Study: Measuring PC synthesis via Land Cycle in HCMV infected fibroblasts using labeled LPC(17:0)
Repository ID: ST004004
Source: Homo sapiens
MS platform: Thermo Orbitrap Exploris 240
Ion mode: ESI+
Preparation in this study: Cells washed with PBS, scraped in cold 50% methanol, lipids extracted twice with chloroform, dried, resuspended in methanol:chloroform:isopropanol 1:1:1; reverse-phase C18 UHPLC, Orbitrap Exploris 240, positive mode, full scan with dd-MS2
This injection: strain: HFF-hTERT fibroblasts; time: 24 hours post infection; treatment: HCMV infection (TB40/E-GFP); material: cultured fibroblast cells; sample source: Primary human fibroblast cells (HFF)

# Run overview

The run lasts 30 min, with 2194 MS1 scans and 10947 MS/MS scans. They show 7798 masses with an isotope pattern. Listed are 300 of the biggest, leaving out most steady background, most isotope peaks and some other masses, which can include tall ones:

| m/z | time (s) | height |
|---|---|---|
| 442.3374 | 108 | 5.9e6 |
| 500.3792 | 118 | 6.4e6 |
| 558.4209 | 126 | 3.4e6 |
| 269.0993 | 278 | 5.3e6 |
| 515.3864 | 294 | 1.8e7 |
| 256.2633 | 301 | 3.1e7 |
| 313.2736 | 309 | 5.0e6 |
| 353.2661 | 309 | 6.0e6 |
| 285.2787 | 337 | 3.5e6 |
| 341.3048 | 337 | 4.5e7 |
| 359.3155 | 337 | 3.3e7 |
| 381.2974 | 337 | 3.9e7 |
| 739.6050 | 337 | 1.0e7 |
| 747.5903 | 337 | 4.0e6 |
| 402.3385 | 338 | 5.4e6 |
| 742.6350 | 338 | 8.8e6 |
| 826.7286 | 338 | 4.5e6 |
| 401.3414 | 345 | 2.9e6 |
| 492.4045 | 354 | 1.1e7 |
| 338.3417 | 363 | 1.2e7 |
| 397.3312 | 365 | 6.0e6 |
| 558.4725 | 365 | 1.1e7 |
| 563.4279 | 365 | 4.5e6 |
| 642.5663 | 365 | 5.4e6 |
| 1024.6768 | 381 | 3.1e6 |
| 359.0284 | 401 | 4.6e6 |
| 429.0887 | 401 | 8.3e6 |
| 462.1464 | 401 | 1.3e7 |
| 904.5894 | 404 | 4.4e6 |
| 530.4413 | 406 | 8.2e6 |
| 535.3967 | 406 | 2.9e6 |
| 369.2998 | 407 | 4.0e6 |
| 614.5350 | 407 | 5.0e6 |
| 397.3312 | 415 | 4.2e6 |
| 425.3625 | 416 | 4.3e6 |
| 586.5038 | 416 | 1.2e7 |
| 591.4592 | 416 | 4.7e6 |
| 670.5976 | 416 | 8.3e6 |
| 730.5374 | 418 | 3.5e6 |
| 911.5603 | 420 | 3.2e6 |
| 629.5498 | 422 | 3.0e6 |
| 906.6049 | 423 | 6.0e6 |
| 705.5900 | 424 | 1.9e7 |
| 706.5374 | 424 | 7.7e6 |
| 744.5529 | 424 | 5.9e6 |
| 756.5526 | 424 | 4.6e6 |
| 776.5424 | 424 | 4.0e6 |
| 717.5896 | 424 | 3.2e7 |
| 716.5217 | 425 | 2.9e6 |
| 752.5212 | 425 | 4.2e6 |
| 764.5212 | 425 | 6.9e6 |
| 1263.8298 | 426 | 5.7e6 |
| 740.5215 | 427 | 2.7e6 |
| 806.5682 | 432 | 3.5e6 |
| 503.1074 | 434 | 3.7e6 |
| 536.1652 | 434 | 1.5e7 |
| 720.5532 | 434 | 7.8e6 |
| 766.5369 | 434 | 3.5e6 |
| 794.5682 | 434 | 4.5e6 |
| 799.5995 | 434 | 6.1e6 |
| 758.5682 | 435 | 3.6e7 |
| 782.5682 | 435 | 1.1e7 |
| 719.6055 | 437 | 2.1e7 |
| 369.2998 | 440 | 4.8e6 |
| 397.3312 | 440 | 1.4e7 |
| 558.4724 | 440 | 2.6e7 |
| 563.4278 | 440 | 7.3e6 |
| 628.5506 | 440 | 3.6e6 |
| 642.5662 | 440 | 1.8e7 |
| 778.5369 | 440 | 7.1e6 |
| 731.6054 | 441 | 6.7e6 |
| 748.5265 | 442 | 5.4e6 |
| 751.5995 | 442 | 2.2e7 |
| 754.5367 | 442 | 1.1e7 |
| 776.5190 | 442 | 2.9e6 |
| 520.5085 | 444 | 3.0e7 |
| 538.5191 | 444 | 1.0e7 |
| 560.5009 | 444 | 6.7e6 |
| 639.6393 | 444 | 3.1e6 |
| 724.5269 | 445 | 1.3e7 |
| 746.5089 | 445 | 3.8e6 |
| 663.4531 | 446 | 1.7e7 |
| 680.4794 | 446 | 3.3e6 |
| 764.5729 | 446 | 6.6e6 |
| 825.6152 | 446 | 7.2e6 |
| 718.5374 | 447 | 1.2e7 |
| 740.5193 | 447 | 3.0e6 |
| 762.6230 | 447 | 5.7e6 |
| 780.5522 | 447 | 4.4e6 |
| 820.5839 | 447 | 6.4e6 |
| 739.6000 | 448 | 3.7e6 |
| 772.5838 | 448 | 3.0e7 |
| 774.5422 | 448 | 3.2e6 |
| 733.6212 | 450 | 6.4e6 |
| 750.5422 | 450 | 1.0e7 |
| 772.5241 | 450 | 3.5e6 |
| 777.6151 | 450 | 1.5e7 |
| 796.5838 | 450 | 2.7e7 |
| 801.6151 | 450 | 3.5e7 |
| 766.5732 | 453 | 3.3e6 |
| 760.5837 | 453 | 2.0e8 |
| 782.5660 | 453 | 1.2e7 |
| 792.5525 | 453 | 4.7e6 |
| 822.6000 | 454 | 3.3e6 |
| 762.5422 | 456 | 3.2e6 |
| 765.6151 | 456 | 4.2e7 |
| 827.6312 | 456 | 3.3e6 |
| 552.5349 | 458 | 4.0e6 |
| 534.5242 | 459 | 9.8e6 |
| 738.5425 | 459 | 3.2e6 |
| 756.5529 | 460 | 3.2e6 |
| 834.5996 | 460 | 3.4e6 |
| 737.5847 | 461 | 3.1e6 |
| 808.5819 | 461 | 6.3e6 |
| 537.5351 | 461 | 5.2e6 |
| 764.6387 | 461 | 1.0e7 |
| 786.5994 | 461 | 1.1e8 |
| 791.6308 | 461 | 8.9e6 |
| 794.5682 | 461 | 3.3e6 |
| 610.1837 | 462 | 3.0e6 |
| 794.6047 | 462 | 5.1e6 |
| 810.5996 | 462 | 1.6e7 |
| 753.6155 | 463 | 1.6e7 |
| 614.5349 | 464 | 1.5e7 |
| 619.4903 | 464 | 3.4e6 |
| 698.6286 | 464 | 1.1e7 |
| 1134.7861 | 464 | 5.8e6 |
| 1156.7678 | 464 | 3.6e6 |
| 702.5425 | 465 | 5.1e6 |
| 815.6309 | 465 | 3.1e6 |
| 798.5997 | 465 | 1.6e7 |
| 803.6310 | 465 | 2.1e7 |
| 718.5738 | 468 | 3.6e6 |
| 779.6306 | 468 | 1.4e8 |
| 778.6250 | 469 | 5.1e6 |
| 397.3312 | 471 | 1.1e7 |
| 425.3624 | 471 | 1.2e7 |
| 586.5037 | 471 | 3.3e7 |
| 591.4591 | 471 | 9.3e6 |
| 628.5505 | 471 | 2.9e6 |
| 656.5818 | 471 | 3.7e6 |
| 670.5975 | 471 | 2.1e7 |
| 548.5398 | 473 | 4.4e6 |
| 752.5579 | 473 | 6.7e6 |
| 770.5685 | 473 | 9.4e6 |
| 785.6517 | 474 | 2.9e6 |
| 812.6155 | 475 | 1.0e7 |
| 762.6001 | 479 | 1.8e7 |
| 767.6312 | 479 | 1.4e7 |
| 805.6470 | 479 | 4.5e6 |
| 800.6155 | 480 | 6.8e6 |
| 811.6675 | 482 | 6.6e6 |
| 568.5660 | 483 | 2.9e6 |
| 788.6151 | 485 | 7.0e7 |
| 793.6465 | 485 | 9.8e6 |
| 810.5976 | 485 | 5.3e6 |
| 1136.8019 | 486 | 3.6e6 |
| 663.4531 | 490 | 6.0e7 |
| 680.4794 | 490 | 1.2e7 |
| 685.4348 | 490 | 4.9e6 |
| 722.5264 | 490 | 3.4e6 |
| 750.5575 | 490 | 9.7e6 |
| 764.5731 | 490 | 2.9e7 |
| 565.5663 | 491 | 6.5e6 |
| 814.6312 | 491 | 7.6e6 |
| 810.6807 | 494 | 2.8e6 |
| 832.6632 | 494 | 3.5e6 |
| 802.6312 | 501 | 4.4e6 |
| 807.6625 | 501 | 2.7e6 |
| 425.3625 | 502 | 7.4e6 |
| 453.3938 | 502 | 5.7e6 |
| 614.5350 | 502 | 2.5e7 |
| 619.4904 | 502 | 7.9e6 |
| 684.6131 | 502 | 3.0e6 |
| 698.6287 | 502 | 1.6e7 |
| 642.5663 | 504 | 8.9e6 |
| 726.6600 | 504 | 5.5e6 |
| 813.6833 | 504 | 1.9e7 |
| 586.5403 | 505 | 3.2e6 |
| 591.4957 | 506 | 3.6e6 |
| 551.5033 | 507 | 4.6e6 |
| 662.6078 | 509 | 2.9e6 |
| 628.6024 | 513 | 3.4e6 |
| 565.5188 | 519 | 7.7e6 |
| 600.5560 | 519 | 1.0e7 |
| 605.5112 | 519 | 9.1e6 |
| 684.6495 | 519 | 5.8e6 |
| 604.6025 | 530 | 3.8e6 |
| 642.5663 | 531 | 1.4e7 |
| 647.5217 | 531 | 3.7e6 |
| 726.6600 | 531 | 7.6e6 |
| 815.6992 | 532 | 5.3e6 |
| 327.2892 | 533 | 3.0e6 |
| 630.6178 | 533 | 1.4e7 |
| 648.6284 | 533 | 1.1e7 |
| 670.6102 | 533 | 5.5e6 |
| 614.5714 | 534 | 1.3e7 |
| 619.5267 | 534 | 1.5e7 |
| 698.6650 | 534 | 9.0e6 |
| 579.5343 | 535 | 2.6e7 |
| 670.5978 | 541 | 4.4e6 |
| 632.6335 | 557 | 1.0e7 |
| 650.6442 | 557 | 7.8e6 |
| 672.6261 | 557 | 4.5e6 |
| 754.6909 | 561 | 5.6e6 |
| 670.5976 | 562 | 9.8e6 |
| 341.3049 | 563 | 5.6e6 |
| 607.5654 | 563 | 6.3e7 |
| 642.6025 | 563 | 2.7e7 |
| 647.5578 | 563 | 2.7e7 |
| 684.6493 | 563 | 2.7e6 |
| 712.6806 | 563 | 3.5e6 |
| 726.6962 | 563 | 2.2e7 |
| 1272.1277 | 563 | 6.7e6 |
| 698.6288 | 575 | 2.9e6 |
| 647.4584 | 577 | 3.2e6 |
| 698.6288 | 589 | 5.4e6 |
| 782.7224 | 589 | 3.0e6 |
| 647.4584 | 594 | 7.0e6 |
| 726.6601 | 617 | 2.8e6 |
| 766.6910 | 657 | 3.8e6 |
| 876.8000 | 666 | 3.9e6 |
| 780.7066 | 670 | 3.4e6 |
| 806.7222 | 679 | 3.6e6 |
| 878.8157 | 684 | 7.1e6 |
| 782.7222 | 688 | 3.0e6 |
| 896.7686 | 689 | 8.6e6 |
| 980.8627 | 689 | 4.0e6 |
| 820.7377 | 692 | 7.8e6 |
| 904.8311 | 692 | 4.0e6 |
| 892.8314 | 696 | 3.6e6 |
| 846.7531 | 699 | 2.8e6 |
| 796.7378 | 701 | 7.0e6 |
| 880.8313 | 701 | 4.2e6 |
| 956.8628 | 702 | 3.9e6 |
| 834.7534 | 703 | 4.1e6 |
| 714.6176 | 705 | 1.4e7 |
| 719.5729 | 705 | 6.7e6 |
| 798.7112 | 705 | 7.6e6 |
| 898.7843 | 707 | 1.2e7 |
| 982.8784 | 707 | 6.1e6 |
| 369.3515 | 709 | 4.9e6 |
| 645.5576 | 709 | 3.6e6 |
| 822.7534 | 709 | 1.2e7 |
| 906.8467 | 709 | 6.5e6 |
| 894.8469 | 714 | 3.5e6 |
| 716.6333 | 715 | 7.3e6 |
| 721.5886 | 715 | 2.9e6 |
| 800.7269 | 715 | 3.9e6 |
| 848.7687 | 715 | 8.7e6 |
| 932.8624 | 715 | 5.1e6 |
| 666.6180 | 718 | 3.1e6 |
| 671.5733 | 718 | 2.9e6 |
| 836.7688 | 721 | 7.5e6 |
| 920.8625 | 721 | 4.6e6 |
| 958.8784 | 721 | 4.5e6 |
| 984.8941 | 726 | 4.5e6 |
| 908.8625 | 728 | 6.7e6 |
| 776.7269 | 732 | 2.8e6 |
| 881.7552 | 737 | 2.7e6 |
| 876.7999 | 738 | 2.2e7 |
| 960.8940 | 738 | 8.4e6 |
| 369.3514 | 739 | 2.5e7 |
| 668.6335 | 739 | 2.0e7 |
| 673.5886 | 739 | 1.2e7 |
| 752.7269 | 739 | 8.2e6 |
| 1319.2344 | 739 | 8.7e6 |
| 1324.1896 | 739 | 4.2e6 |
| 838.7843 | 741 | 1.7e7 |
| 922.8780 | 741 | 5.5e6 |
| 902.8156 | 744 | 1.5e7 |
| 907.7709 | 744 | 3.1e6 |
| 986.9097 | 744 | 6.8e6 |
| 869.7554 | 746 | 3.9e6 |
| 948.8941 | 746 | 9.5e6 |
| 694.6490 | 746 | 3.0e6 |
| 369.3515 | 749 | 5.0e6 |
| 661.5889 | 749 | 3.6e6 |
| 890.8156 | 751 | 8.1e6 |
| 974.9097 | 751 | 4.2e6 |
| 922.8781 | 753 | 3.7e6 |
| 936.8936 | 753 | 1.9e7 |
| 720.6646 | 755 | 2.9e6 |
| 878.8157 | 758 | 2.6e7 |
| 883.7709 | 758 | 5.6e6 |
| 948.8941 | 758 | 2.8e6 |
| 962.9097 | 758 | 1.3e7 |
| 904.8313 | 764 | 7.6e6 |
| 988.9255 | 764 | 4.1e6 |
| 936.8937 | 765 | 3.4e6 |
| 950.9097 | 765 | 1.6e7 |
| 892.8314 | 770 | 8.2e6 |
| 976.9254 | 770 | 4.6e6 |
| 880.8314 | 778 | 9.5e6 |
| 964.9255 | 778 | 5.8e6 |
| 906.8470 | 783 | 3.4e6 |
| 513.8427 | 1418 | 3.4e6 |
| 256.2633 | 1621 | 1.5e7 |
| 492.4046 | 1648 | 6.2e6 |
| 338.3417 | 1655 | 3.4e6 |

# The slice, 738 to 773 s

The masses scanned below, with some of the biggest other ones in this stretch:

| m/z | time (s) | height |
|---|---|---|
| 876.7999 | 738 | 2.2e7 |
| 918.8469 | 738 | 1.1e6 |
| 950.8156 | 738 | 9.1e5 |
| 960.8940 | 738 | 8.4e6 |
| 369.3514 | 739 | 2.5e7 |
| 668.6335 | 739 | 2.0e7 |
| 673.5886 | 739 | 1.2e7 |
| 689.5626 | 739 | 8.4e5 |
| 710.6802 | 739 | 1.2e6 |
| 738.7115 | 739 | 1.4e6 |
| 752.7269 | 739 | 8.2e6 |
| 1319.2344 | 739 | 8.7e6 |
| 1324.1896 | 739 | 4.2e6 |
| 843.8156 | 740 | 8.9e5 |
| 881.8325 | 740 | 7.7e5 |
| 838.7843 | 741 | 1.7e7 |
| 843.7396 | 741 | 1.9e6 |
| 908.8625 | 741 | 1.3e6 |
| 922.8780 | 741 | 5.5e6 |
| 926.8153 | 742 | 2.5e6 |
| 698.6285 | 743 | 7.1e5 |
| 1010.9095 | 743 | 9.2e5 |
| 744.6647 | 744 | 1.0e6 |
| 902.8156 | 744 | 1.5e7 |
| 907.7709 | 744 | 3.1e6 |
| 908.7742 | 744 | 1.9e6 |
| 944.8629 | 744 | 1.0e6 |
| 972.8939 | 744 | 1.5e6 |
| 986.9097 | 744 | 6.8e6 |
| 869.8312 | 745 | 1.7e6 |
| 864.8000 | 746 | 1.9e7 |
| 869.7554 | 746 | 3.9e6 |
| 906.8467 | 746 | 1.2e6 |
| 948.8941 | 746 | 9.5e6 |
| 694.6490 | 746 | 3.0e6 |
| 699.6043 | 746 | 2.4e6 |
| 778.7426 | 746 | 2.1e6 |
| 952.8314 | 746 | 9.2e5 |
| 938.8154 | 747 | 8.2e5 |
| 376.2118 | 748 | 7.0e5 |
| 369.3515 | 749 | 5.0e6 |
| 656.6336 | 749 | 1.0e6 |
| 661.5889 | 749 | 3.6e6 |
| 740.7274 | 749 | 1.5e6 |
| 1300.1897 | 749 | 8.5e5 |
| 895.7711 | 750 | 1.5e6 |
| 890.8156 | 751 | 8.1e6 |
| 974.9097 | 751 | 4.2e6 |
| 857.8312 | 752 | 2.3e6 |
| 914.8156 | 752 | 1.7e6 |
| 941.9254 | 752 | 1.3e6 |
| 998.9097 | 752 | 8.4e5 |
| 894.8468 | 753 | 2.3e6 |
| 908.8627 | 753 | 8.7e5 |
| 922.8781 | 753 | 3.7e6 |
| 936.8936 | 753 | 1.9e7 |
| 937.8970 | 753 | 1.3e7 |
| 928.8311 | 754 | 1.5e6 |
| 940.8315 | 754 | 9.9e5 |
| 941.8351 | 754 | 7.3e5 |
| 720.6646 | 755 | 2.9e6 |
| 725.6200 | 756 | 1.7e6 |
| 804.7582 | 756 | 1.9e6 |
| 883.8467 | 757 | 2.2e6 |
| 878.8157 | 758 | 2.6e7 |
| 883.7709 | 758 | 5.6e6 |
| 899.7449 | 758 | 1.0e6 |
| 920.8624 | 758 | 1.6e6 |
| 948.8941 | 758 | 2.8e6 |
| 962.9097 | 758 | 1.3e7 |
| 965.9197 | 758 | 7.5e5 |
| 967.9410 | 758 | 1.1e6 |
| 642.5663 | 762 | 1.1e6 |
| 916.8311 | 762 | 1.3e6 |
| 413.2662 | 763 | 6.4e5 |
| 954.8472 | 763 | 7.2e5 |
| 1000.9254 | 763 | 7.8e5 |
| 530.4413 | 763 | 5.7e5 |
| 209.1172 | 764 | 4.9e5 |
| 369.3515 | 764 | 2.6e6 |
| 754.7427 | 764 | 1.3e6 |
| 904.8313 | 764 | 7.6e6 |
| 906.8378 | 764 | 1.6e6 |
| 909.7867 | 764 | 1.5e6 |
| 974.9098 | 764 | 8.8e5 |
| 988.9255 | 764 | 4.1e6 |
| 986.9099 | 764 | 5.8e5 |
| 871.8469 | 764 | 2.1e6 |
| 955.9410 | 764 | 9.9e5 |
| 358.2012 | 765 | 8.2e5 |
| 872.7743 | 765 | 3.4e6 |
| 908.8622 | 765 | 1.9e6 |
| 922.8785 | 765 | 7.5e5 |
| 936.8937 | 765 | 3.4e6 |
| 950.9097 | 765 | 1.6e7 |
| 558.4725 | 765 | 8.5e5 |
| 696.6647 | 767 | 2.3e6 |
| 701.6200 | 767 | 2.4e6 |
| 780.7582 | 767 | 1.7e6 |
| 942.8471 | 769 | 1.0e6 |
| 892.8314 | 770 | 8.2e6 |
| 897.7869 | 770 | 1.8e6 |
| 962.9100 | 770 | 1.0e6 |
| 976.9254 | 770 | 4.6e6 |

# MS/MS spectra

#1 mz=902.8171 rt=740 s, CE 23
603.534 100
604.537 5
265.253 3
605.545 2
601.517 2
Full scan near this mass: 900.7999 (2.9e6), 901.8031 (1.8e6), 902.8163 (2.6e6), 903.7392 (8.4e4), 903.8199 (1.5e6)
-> Level 3: TG 54:3 | C57H104O6 | [M+NH4]+.
Annotated peaks:
  603.534: C39H71O4+

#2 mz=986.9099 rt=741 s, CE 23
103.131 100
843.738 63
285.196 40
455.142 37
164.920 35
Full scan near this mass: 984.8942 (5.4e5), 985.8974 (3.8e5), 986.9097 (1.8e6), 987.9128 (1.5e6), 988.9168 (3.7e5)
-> Ion formula probably C63H120NO6+. Much of the strong signal is not assigned to this ion.

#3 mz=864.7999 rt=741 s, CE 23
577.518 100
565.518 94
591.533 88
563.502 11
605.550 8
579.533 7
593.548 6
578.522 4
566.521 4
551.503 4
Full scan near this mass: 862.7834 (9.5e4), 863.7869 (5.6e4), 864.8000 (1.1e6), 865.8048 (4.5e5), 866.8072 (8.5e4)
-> Lipid: TG 51:1 (C54H102O6, [M+NH4]+).
Annotated peaks:
  605.550: C39H73O4+
  593.548: C38H73O4+
  591.533: C38H71O4+
  579.533: C37H71O4+
  577.518: C37H69O4+
  565.518: C36H69O4+
  563.502: C36H67O4+

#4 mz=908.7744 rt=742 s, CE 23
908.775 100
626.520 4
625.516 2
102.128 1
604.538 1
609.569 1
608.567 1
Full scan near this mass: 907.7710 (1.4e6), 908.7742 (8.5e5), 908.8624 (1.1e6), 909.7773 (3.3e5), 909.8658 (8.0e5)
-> The ion is C57H104NaO6+. The selected precursor is its M+1 isotope peak. The spectrum may be mixed.

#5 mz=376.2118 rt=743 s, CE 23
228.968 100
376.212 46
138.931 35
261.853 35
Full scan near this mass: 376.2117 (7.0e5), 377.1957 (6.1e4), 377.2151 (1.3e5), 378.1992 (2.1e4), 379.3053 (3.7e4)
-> Ion formula probably C21H30NO5+. This scan alone may not settle the call. Much of the strong signal is not assigned to this ion.

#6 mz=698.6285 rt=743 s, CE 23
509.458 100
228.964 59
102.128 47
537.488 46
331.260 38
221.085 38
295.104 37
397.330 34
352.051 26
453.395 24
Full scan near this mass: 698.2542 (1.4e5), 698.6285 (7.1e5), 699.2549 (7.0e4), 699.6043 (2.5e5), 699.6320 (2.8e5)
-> The ion is C42H84NO6+.

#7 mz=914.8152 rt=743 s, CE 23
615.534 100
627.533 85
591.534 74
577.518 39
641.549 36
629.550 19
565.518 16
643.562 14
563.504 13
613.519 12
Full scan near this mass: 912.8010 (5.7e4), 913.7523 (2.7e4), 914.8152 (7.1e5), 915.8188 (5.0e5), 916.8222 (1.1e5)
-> triacylglycerol; TG 55:4; C58H104O6; [M+NH4]+.
Annotated peaks:
  641.549: C42H73O4+
  629.550: C41H73O4+
  627.533: C41H71O4+
  615.534: C40H71O4+
  613.519: C40H69O4+
  591.534: C38H71O4+
  577.518: C37H69O4+
  565.518: C36H69O4+
  563.504: C36H67O4+

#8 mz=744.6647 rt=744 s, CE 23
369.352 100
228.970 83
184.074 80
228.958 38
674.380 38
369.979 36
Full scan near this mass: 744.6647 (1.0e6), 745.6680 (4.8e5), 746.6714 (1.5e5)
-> [M+NH4]+ of CE 24:5, C51H82O2 (rule-based lipid annotation).
Annotated peaks:
  369.352: C27H45+

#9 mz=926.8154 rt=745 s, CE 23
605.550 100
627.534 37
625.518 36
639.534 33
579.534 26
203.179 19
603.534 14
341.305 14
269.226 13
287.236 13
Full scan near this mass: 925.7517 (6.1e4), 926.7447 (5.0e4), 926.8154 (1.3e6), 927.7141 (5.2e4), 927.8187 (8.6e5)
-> triacylglycerol; TG 56:5; C59H104O6; [M+NH4]+.
Annotated peaks:
  639.534: C42H71O4+
  627.534: C41H71O4+
  625.518: C41H69O4+
  605.550: C39H73O4+
  603.534: C39H71O4+
  579.534: C37H71O4+
  341.305: C21H41O3+
  287.236: C20H31O+
  269.226: C20H29+
  203.179: C15H23+

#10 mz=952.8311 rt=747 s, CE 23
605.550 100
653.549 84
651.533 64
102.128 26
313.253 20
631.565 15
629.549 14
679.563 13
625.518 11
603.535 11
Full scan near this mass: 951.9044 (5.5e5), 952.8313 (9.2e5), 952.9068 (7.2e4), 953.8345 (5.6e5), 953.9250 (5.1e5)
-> The ion is C61H110NO6+. Likely class: Glycerolipids.
Annotated peaks:
  653.549: C43H73O4+
  651.533: C43H71O4+
  631.565: C41H75O4+
  629.549: C41H73O4+
  625.518: C41H69O4+
  605.550: C39H73O4+
  603.535: C39H71O4+
  313.253: C22H33O+

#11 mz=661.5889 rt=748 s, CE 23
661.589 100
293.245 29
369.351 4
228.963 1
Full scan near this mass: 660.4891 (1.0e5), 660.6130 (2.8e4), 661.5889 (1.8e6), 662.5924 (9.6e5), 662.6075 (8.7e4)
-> Likely CCCCCCCCCCCCCCCCC(=O)OC1CCC2(C)C(=CCC3C2CCC2(C)C(C(C)CCCC(C)C)CCC32)C1 or a close isomer (C44H78O2, [M+Na]+).
Candidates for C44H78O2 [M+Na]+, with the chance of each:
  CCCCCCCCCCCCCCCCC(=O)OC1CCC2(C)C(=CCC3C2CCC2(C)C(C(C)CCCC(C)C)CCC32)C1 (26%)
  CCCCCCCCCCCCCCC(C=O)COC1CCC2(C)C(=CCC3C2CCC2(C)C(C(C)CCCC(C)C)CCC32)C1 (4%)
  other (70%)
Annotated peaks:
  661.589: precursor
  369.351: C27H45+
  293.245: C17H34NaO2+

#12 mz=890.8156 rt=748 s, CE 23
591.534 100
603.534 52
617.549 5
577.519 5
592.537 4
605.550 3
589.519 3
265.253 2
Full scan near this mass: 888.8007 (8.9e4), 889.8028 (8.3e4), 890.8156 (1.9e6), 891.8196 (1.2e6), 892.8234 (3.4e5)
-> triacylglycerol; TG 53:2; C56H104O6; [M+NH4]+. Sum composition; the individual chains are not resolved.
Annotated peaks:
  617.549: C40H73O4+
  603.534: C39H71O4+
  591.534: C38H71O4+
  577.519: C37H69O4+

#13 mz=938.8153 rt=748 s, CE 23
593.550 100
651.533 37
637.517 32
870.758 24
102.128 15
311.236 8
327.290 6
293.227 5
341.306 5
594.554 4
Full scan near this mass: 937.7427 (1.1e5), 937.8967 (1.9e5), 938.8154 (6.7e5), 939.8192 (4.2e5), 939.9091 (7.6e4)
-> The ion is C60H108NO6+.
Annotated peaks:
  651.533: C43H71O4+
  637.517: C42H69O4+
  593.550: C38H73O4+
  341.306: C21H41O3+
  327.290: C20H39O3+
  311.236: C22H31O+
  293.227: C22H29+

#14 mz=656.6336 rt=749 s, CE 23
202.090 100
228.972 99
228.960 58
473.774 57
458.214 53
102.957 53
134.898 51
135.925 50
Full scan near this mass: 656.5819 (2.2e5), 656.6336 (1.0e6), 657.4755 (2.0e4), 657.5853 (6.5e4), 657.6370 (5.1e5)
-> Elutes with scan 11, and the two masses fit one molecule, C44H78O2, as [M+Na]+ there and [M+NH4]+ here. Going by this scan only: Reads as inorganic or metal-containing ion.

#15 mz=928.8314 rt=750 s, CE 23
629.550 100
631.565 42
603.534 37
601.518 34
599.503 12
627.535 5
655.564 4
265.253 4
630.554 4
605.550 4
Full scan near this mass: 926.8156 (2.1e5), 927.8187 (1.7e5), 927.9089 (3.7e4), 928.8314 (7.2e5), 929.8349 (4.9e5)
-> Lipid: TG 56:4 (C59H106O6, [M+NH4]+). Only the total of carbons and double bonds is known.
Annotated peaks:
  655.564: C43H75O4+
  631.565: C41H75O4+
  629.550: C41H73O4+
  627.535: C41H71O4+
  603.534: C39H71O4+
  601.518: C39H69O4+
  599.503: C39H67O4+
  265.253: C18H33O+

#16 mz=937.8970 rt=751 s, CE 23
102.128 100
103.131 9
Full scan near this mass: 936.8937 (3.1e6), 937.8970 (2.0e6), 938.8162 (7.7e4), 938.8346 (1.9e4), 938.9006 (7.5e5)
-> The ion is C59H118NO6+. The selected precursor is its M+1 isotope peak.

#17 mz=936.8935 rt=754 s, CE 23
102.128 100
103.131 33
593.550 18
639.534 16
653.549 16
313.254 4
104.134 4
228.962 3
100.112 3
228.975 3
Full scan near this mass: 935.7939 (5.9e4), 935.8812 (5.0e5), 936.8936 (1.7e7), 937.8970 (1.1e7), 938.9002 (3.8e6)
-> The ion is C59H118NO6+.
Annotated peaks:
  593.550: C38H73O4+

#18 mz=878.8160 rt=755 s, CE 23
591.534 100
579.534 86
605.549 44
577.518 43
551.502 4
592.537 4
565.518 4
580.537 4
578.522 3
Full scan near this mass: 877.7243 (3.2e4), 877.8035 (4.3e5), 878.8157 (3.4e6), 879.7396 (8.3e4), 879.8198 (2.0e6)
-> [M+NH4]+ of TG 52:1, C55H104O6 (rule-based lipid annotation). Sum composition; the individual chains are not resolved.
Annotated peaks:
  605.549: C39H73O4+
  591.534: C38H71O4+
  579.534: C37H71O4+
  577.518: C37H69O4+
  551.502: C35H67O4+

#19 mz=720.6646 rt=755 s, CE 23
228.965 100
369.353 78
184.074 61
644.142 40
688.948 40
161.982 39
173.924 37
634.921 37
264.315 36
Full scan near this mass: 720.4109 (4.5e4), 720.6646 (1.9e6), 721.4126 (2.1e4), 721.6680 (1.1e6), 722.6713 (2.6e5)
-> Lipid: CE 22:3 (C49H82O2, [M+NH4]+).

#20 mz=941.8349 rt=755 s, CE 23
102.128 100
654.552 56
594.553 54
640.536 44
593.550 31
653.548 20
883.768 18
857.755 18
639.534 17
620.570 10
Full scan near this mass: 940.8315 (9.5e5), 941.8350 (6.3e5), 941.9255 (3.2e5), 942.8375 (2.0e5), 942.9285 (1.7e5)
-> The ion is C60H110NO6+. The selected precursor is its M+1 isotope peak.

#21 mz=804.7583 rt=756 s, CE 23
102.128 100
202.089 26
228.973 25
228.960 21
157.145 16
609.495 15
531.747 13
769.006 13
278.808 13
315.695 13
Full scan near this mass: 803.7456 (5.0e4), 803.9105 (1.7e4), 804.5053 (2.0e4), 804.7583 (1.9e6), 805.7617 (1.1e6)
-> No annotation.

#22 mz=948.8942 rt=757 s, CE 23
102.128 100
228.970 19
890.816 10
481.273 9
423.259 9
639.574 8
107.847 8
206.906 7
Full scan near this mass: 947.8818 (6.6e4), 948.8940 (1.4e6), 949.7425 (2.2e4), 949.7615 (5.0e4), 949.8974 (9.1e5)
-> The ion is C60H118NO6+.
Annotated peaks:
  890.816: C56H108NO6+

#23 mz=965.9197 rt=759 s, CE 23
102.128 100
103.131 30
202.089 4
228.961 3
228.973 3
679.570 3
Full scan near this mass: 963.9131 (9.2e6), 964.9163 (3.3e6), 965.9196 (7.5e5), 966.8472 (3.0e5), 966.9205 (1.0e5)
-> The ion is C60H121N2O6+. This ion alone may not settle the call.
Annotated peaks:
  102.128: C6H16N+

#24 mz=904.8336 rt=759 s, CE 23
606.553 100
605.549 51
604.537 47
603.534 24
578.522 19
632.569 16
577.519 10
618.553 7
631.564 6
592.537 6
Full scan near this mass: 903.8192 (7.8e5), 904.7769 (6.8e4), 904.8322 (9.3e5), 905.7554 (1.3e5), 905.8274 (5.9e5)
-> Lipid: TG 54:2 (C57H106O6, [M+NH4]+). Sum composition; the individual chains are not resolved.
Annotated peaks:
  631.564: C41H75O4+
  605.549: C39H73O4+
  603.534: C39H71O4+
  577.519: C37H69O4+

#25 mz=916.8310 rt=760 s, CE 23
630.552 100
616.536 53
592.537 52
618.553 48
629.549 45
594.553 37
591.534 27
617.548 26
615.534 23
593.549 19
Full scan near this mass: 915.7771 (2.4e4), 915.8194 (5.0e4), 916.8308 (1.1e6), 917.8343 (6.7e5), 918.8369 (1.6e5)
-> [M+NH4]+ of TG 55:3, C58H106O6 (rule-based lipid annotation).
Annotated peaks:
  629.549: C41H73O4+
  615.534: C40H71O4+
  593.549: C38H73O4+
  591.534: C38H71O4+

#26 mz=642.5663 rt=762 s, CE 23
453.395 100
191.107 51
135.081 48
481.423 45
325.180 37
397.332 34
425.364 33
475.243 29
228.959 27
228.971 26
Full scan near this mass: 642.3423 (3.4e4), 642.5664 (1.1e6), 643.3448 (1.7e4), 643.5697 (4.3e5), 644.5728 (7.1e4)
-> Ion formula probably C38H76NO6+.
Annotated peaks:
  453.395: C28H53O4+
  425.364: C26H49O4+
  397.332: C24H45O4+
  191.107: C12H15O2+
  135.081: C9H11O+

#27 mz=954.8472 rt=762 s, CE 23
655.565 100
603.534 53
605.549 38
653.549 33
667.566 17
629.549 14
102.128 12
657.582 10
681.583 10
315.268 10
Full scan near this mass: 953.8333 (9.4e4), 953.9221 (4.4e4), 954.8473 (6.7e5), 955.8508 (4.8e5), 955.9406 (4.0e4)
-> The ion is C61H112NO6+. Likely class: Glycerolipids.
Annotated peaks:
  681.583: C45H77O4+
  667.566: C44H75O4+
  657.582: C43H77O4+
  655.565: C43H75O4+
  653.549: C43H73O4+
  629.549: C41H73O4+
  605.549: C39H73O4+
  603.534: C39H71O4+
  315.268: C22H35O+

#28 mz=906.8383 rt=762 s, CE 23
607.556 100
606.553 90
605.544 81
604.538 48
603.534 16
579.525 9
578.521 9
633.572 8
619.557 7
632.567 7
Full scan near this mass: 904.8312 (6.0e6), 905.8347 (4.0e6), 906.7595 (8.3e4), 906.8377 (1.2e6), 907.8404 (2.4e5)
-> The ion is C57H110NO6+. The selected precursor is its M+2 isotope peak.

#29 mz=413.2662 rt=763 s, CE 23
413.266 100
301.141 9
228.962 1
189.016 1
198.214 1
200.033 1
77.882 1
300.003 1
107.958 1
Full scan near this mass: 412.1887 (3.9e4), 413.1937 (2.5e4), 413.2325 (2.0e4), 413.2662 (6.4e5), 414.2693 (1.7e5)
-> Tentatively Dioctyl Phthalate, CCCCCCCCOC(=O)c1ccccc1C(=O)OCCCCCCCC or a related isomer (C24H38O4, [M+Na]+).
Annotated peaks:
  413.266: precursor
  301.141: C16H22NaO4+
  189.016: C8H6NaO4+

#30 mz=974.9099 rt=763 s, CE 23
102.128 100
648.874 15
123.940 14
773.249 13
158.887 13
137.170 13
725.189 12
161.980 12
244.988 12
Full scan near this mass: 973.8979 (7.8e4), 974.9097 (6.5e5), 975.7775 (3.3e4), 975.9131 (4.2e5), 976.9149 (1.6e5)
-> Ion formula probably C62H120NO6+.

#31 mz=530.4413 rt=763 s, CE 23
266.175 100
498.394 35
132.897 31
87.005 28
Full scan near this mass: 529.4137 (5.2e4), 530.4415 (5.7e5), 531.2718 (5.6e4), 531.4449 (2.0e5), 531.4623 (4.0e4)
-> Ion formula probably C30H60NO6+. This scan alone may not settle the call.
Annotated peaks:
  266.175: C15H24NO3+

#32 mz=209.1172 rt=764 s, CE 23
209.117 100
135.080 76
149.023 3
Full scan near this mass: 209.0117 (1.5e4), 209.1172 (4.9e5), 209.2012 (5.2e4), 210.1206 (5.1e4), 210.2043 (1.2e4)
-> Likely formula C12H16O3 ([M+H]+, ion C12H17O3+).
Annotated peaks:
  209.117: precursor
  135.080: C9H11O+

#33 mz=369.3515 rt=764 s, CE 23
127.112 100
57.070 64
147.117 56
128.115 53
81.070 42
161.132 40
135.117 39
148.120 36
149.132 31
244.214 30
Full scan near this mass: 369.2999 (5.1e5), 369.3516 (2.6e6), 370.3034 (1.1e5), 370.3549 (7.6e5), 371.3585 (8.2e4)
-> The ion is C27H45+. This scan alone may not settle the call. Much of the strong signal is not assigned to this ion.

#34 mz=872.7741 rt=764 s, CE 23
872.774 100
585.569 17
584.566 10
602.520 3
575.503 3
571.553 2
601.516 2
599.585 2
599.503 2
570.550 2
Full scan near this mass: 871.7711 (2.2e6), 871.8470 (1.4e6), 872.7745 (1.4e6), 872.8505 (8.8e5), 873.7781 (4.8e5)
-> The ion is C54H104NaO6+. The selected precursor is its M+1 isotope peak.

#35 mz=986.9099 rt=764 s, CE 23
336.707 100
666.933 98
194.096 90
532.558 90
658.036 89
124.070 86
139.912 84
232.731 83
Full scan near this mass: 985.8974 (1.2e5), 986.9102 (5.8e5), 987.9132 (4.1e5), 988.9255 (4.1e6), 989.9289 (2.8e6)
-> Ion formula probably C63H120NO6+.

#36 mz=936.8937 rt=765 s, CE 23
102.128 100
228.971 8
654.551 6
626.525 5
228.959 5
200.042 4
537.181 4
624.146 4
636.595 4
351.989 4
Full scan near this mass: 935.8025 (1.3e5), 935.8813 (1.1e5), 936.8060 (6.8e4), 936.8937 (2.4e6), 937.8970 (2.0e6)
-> Ion formula probably C59H118NO6+.

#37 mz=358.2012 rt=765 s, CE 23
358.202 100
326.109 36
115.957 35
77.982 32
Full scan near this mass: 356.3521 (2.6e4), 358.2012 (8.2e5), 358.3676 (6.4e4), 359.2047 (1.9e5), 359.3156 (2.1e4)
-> Ion formula probably C21H28NO4+.

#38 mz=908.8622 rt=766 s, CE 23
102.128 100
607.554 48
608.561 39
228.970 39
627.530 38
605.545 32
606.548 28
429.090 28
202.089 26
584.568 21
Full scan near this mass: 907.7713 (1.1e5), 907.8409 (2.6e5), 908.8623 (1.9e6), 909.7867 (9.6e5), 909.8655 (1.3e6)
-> The ion is C57H114NO6+.

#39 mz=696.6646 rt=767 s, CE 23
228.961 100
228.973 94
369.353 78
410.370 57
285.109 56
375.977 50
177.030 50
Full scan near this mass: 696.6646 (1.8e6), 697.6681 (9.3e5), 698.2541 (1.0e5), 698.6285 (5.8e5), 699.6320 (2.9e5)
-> [M+NH4]+ of CE 20:1, C47H82O2 (rule-based lipid annotation).

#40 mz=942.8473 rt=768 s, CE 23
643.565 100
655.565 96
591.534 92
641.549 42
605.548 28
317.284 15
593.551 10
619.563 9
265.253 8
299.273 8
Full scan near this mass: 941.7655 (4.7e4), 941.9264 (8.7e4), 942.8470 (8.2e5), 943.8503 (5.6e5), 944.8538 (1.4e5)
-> [M+NH4]+ of TG 57:4, C60H108O6 (rule-based lipid annotation). Only the total of carbons and double bonds is known.
Annotated peaks:
  655.565: C43H75O4+
  643.565: C42H75O4+
  641.549: C42H73O4+
  605.548: C39H73O4+
  593.551: C38H73O4+
  591.534: C38H71O4+
  317.284: C22H37O+
  299.273: C22H35+
  265.253: C18H33O+

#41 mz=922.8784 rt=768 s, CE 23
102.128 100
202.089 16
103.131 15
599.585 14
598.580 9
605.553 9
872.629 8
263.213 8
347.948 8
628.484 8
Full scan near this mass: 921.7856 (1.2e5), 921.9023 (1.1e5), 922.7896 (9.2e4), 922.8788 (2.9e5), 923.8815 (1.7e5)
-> Ion formula probably C58H116NO6+.

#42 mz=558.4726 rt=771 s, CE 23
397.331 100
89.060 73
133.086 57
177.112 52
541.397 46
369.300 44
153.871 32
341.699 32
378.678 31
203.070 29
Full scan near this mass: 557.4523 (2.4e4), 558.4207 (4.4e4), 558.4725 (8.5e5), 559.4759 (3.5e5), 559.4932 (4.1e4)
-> Likely formula C32H60O6 ([M+NH4]+, ion C32H64NO6+).
Annotated peaks:
  397.331: C24H45O4+
  369.300: C22H41O4+

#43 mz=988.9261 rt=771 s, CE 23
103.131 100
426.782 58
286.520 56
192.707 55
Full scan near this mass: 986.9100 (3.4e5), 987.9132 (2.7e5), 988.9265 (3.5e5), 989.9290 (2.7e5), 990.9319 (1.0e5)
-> Ion formula probably C63H122NO6+. This scan alone may not settle the call. Much of the strong signal is not assigned to this ion.

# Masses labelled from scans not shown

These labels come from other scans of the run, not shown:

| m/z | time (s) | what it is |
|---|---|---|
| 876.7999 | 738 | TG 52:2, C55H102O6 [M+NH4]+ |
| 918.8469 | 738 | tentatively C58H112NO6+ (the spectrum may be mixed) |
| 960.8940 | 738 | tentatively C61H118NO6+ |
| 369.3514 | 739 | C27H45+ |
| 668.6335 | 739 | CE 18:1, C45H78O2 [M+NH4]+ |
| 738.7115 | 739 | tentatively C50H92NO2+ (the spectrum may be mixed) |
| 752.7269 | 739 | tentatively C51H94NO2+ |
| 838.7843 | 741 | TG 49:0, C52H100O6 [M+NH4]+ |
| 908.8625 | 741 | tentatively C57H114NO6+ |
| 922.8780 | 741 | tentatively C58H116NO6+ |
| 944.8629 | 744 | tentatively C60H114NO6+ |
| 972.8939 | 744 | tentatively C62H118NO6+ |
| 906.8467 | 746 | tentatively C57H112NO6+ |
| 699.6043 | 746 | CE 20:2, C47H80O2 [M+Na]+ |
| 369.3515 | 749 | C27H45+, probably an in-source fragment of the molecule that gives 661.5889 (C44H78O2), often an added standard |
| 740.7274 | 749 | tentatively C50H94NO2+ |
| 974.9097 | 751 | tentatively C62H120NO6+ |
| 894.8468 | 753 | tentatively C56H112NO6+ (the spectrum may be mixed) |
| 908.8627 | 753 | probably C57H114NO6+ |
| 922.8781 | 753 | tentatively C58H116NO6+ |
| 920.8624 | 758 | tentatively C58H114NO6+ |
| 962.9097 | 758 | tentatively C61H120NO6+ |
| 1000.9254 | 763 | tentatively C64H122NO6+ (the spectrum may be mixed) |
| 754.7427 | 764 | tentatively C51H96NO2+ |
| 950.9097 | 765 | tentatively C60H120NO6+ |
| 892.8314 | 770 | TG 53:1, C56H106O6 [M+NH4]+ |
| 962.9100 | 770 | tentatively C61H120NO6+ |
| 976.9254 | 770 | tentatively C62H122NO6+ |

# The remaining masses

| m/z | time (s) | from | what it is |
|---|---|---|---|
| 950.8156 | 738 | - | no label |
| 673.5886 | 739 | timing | probably [M+Na]+ of the molecule that gives 668.6335 (CE 18:1) |
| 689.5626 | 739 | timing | probably [M+K]+ of the molecule that gives 668.6335 (CE 18:1) |
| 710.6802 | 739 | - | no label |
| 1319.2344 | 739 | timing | probably [2M+NH4]+ of the molecule that gives 668.6335 (CE 18:1) |
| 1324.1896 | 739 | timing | probably [2M+Na]+ of the molecule that gives 668.6335 (CE 18:1) |
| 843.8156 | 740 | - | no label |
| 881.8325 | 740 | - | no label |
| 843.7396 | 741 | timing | probably [M+Na]+ of the molecule that gives 838.7843 (TG 49:0) |
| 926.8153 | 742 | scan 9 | TG 56:5, C59H104O6 [M+NH4]+ |
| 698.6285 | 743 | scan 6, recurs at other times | probably C42H84NO6+ (perhaps background, or a peak's tail) |
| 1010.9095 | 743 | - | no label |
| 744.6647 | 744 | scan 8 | CE 24:5, C51H82O2 [M+NH4]+ |
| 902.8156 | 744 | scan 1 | TG 54:3, C57H104O6 [M+NH4]+ |
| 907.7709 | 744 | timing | probably [M+Na]+ of the molecule that gives 902.8156 (TG 54:3) |
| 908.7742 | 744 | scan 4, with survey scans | probably an isotope peak of 907.7709 |
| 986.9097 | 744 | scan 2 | tentatively C63H120NO6+ (the spectrum may be mixed) |
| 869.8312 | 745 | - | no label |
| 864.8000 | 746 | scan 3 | TG 51:1, C54H102O6 [M+NH4]+ |
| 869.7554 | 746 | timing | probably [M+Na]+ of the molecule that gives 864.8000 (TG 51:1) |
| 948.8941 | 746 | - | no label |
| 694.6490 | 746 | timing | probably [M+NH4]+ of the molecule that gives 699.6043 (CE 20:2) |
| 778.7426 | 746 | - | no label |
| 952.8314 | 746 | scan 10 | C61H110NO6+ |
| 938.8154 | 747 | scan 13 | C60H108NO6+ |
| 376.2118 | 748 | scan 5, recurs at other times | tentatively C21H30NO5+ (the spectrum may be mixed) (perhaps background, or a peak's tail) |
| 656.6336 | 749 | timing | probably [M+NH4]+ of the molecule that gives 661.5889 (C44H78O2), often an added standard |
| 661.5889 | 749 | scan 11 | likely CCCCCCCCCCCCCCCCC(=O)OC1CCC2(C)C(=CCC3C2CCC2(C)C(C(C)CCCC(C)C)CCC32)C1 or an isomer, C44H78O2 [M+Na]+, often an added standard |
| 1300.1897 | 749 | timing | probably [2M+Na]+ of the molecule that gives 661.5889 (C44H78O2), often an added standard |
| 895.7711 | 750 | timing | probably [M+Na]+ of the molecule that gives 890.8156 (TG 53:2) |
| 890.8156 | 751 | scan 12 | TG 53:2, C56H104O6 [M+NH4]+ |
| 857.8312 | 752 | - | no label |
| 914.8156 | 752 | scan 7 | TG 55:4, C58H104O6 [M+NH4]+ |
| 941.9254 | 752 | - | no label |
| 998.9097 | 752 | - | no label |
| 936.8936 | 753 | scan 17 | C59H118NO6+ |
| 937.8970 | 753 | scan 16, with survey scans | probably an isotope peak of 936.8936 |
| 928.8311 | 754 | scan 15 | TG 56:4, C59H106O6 [M+NH4]+ |
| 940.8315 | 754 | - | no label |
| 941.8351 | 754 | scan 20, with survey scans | probably an isotope peak of 940.8315 |
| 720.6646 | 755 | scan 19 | CE 22:3, C49H82O2 [M+NH4]+ |
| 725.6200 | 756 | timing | probably [M+Na]+ of the molecule that gives 720.6646 (CE 22:3) |
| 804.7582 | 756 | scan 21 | no label |
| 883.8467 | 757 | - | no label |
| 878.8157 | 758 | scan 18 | TG 52:1, C55H104O6 [M+NH4]+ |
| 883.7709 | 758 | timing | probably [M+Na]+ of the molecule that gives 878.8157 (TG 52:1) |
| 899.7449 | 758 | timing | probably [M+K]+ of the molecule that gives 878.8157 (TG 52:1) |
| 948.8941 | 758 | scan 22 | C60H118NO6+ |
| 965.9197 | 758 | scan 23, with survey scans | probably an isotope peak of 962.9097, and not the ion that its scan alone suggests |
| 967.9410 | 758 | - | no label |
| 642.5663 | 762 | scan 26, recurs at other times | tentatively C38H76NO6+ (perhaps background, or a peak's tail) |
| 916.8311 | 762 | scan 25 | TG 55:3, C58H106O6 [M+NH4]+ |
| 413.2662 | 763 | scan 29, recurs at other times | tentatively Dioctyl Phthalate or an isomer, C24H38O4 [M+Na]+, usually a lab contaminant (perhaps background, or a peak's tail) |
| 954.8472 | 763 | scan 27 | C61H112NO6+ |
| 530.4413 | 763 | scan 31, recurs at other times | tentatively C30H60NO6+ (perhaps background, or a peak's tail) |
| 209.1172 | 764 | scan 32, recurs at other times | probably C12H16O3 [M+H]+ (perhaps background, or a peak's tail) |
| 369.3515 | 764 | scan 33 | probably C27H45+ (the spectrum may be mixed) |
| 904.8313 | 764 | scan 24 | TG 54:2, C57H106O6 [M+NH4]+ |
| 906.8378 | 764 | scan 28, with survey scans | probably an isotope peak of 904.8313 |
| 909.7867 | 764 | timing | probably [M+Na]+ of the molecule that gives 904.8313 (TG 54:2) |
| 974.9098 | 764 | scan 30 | tentatively C62H120NO6+ |
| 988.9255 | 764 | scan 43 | tentatively C63H122NO6+ (the spectrum may be mixed) |
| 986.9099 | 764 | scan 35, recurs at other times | tentatively C63H120NO6+ (perhaps background, or a peak's tail) |
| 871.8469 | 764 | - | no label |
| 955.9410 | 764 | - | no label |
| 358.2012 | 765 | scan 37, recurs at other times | tentatively C21H28NO4+ (perhaps background, or a peak's tail) |
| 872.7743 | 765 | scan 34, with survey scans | probably an isotope peak of 871.7709 |
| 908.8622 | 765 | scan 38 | probably C57H114NO6+ |
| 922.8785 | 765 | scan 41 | tentatively C58H116NO6+ |
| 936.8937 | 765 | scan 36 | tentatively C59H118NO6+ |
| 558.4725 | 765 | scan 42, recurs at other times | probably C32H60O6 [M+NH4]+ (perhaps background, or a peak's tail) |
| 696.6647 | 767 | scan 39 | CE 20:1, C47H82O2 [M+NH4]+ |
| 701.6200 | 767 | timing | probably [M+Na]+ of the molecule that gives 696.6647 (CE 20:1) |
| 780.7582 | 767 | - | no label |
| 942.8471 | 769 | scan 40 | TG 57:4, C60H108O6 [M+NH4]+ |
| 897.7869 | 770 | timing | probably [M+Na]+ of the molecule that gives 892.8314 (TG 53:1) |

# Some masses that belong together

- At 739 s, 5 masses probably come from one molecule, CE 18:1 (C45H78O2): 668.6335 [M+NH4]+, 673.5886 [M+Na]+, 689.5626 [M+K]+, 1324.1896 [2M+Na]+ and 1319.2344 [2M+NH4]+.
- At 741 s, 2 masses probably come from one molecule, TG 49:0 (C52H100O6): 838.7843 [M+NH4]+ and 843.7396 [M+Na]+.
- At 744 s, 2 masses probably come from one molecule, TG 54:3 (C57H104O6): 902.8156 [M+NH4]+ and 907.7709 [M+Na]+.
- At 746 s, 2 masses probably come from one molecule, TG 51:1 (C54H102O6): 864.8000 [M+NH4]+ and 869.7554 [M+Na]+.
- At 746 s, 2 masses probably come from one molecule, CE 20:2 (C47H80O2): 699.6043 [M+Na]+ and 694.6490 [M+NH4]+.
- At 749 s, 4 masses probably come from one molecule, likely CCCCCCCCCCCCCCCCC(=O)OC1CCC2(C)C(=CCC3C2CCC2(C)C(C(C)CCCC(C)C)CCC32)C1 or an isomer (C44H78O2), often an added standard: 661.5889 [M+Na]+, 656.6336 [M+NH4]+, 1300.1897 [2M+Na]+ and 369.3515 fragment.
- At 751 s, 2 masses probably come from one molecule, TG 53:2 (C56H104O6): 890.8156 [M+NH4]+ and 895.7711 [M+Na]+.
- At 755 s, 2 masses probably come from one molecule, CE 22:3 (C49H82O2): 720.6646 [M+NH4]+ and 725.6200 [M+Na]+.
- At 758 s, 3 masses probably come from one molecule, TG 52:1 (C55H104O6): 878.8157 [M+NH4]+, 883.7709 [M+Na]+ and 899.7449 [M+K]+.
- At 764 s, 2 masses probably come from one molecule, TG 54:2 (C57H106O6): 904.8313 [M+NH4]+ and 909.7867 [M+Na]+.
- At 767 s, 2 masses probably come from one molecule, CE 20:1 (C47H82O2): 696.6647 [M+NH4]+ and 701.6200 [M+Na]+.
- At 770 s, 2 masses probably come from one molecule, TG 53:1 (C56H106O6): 892.8314 [M+NH4]+ and 897.7869 [M+Na]+.